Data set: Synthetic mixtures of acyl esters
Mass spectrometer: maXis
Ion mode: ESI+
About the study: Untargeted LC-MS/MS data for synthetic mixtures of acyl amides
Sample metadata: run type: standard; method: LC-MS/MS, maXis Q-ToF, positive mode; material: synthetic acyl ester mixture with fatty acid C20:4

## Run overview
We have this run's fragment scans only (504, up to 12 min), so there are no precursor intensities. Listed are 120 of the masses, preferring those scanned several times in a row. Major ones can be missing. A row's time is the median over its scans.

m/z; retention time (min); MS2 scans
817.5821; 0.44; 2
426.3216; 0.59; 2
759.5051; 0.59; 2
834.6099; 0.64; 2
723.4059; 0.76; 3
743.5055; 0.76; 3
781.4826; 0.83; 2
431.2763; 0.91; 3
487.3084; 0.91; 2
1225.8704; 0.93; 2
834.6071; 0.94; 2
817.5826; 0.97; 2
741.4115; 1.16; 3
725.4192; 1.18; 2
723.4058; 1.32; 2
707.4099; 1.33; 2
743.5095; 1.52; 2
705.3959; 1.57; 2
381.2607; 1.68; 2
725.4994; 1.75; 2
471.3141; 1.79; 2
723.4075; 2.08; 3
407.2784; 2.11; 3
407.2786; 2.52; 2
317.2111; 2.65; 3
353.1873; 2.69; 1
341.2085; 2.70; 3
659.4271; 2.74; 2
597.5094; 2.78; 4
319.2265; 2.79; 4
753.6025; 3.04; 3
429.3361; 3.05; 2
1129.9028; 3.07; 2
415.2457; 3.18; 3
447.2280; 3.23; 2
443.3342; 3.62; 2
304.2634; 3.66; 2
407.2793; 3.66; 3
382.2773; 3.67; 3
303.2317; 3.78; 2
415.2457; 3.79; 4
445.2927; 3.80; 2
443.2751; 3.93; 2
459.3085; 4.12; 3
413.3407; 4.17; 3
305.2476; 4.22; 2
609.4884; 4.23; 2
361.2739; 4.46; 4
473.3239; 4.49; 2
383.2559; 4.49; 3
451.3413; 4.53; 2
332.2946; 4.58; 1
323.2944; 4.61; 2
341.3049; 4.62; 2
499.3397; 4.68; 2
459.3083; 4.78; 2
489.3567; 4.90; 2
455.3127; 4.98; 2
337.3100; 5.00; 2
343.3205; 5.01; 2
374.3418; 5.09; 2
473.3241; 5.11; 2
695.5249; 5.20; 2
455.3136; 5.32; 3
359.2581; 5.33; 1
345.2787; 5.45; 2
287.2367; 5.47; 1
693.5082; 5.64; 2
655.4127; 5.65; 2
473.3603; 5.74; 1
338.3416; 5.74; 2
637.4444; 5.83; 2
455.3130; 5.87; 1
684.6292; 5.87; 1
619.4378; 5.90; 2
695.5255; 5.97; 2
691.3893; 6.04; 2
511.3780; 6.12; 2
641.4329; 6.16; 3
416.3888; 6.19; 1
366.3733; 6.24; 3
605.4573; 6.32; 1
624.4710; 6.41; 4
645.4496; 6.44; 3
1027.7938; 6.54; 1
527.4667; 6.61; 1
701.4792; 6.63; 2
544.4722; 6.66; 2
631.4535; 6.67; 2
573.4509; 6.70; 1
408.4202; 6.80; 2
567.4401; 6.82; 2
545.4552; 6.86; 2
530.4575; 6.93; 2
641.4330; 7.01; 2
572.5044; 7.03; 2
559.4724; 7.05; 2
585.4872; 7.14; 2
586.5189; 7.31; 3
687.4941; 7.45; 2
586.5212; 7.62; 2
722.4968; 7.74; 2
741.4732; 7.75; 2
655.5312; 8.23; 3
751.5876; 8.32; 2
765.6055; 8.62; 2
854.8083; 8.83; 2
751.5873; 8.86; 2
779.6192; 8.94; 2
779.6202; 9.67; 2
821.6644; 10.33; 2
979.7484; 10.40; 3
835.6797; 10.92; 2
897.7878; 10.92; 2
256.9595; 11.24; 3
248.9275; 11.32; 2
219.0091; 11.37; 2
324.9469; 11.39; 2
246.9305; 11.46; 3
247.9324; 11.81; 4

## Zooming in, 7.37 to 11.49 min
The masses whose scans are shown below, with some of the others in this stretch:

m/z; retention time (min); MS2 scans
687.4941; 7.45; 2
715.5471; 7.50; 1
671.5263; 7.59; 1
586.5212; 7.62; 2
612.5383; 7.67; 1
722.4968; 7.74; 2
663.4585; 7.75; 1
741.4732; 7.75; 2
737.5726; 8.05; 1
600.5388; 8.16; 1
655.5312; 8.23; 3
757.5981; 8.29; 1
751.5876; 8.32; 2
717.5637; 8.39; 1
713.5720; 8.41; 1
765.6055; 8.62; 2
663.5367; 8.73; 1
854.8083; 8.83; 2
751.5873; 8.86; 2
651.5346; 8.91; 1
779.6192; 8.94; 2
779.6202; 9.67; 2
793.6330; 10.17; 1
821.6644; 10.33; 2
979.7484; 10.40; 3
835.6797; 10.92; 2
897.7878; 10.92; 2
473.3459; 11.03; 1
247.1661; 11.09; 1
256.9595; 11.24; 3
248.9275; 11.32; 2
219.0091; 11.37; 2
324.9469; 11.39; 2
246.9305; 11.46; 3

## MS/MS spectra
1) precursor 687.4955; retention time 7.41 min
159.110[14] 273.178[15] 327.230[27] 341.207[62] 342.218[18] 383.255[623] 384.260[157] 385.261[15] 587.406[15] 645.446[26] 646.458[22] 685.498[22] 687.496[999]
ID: Tentative composition C43H68NaO5+.
Peak assignments:
- m/z 687.496 C43H68NaO5+ precursor
- m/z 645.446 C40H62NaO5+ loss of C3H6
- m/z 383.255 C23H36NaO3+
- m/z 341.207 C20H30NaO3+

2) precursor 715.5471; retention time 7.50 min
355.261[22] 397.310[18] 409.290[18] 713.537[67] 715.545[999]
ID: Tentative composition C46H76NaO2S+.

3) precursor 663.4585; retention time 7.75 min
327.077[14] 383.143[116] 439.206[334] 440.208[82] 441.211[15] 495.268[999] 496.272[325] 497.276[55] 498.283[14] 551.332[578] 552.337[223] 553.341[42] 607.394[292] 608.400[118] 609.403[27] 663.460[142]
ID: Tentative formulas, best first: C37H63N2O8+, score 0.29. Losses from the precursor: C4H8 to 607.394.

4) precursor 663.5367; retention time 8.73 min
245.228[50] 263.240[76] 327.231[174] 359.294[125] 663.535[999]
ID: Tentative composition C39H74NaO6+.

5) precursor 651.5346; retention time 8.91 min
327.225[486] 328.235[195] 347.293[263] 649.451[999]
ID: Tentative composition C41H72NaO4+. Another ion of the same compound would help confirm this.

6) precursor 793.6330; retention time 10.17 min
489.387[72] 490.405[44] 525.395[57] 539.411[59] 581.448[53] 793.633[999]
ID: Tentative composition C51H85O6+.

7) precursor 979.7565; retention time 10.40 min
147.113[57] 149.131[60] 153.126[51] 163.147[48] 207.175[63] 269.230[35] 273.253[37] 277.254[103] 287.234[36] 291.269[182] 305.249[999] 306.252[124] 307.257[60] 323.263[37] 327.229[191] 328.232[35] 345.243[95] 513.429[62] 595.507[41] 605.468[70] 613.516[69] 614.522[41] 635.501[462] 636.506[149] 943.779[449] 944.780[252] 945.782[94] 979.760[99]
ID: Losses from the precursor: HCl to 943.779.

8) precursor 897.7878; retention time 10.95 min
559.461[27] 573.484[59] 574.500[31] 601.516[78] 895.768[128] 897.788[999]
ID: Tentative composition C58H105O6+.

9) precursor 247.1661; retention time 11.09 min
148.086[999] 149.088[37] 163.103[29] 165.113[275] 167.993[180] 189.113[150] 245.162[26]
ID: Tentative formulas, best first: C12H19N6+, score 0.26. Small ions: 165.113 C8H13N4+, 148.086 C8H10N3+.

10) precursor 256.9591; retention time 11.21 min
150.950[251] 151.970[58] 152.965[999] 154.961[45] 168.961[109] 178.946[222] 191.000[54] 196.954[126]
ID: Likely inorganic or metal-containing ion.

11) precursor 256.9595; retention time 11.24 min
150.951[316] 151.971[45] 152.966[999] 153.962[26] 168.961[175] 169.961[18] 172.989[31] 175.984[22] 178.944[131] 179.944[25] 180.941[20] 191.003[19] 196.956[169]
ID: Likely inorganic or metal-containing ion.

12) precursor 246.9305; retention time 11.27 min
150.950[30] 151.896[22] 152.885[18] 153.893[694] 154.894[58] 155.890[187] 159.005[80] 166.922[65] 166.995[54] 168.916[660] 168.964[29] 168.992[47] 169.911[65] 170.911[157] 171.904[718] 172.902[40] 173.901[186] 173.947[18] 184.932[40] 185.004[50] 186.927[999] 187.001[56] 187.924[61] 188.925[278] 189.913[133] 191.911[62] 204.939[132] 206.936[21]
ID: Likely inorganic or metal-containing ion.

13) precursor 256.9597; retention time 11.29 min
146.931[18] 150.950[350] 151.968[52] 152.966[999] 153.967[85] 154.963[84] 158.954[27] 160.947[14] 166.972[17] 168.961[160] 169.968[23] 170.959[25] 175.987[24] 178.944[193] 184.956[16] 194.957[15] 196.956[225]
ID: Likely inorganic or metal-containing ion.

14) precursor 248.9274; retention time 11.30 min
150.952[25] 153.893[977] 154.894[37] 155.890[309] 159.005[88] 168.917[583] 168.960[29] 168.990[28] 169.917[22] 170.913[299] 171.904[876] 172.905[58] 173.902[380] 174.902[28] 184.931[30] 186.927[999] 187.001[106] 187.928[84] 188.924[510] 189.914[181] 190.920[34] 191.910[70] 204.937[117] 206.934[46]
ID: Likely inorganic or metal-containing ion.

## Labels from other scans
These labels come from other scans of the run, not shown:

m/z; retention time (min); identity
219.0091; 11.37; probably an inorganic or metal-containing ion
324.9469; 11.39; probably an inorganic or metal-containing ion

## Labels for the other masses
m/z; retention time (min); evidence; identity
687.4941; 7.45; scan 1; tentatively C43H68NaO5+
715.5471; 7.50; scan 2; tentatively C46H76NaO2S+
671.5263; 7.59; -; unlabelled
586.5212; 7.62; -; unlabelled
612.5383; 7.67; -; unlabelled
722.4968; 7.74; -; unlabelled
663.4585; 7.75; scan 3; unlabelled
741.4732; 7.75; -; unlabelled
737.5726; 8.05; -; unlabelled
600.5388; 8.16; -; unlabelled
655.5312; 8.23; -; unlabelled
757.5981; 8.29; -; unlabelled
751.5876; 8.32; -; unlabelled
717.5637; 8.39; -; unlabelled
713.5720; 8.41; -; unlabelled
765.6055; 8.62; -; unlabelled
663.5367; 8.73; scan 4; perhaps an isotope peak of C39H74NaO6+
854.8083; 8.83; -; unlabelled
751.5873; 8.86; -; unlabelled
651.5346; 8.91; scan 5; tentatively C41H72NaO4+
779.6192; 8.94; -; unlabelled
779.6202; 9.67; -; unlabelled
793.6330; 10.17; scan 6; tentatively C51H85O6+
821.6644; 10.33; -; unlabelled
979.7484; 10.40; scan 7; unlabelled
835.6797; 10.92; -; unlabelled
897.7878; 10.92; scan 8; tentatively C58H105O6+
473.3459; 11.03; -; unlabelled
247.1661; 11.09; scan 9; unlabelled
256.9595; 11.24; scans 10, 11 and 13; probably an inorganic or metal-containing ion
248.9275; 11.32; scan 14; probably an inorganic or metal-containing ion
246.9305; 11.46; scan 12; probably an inorganic or metal-containing ion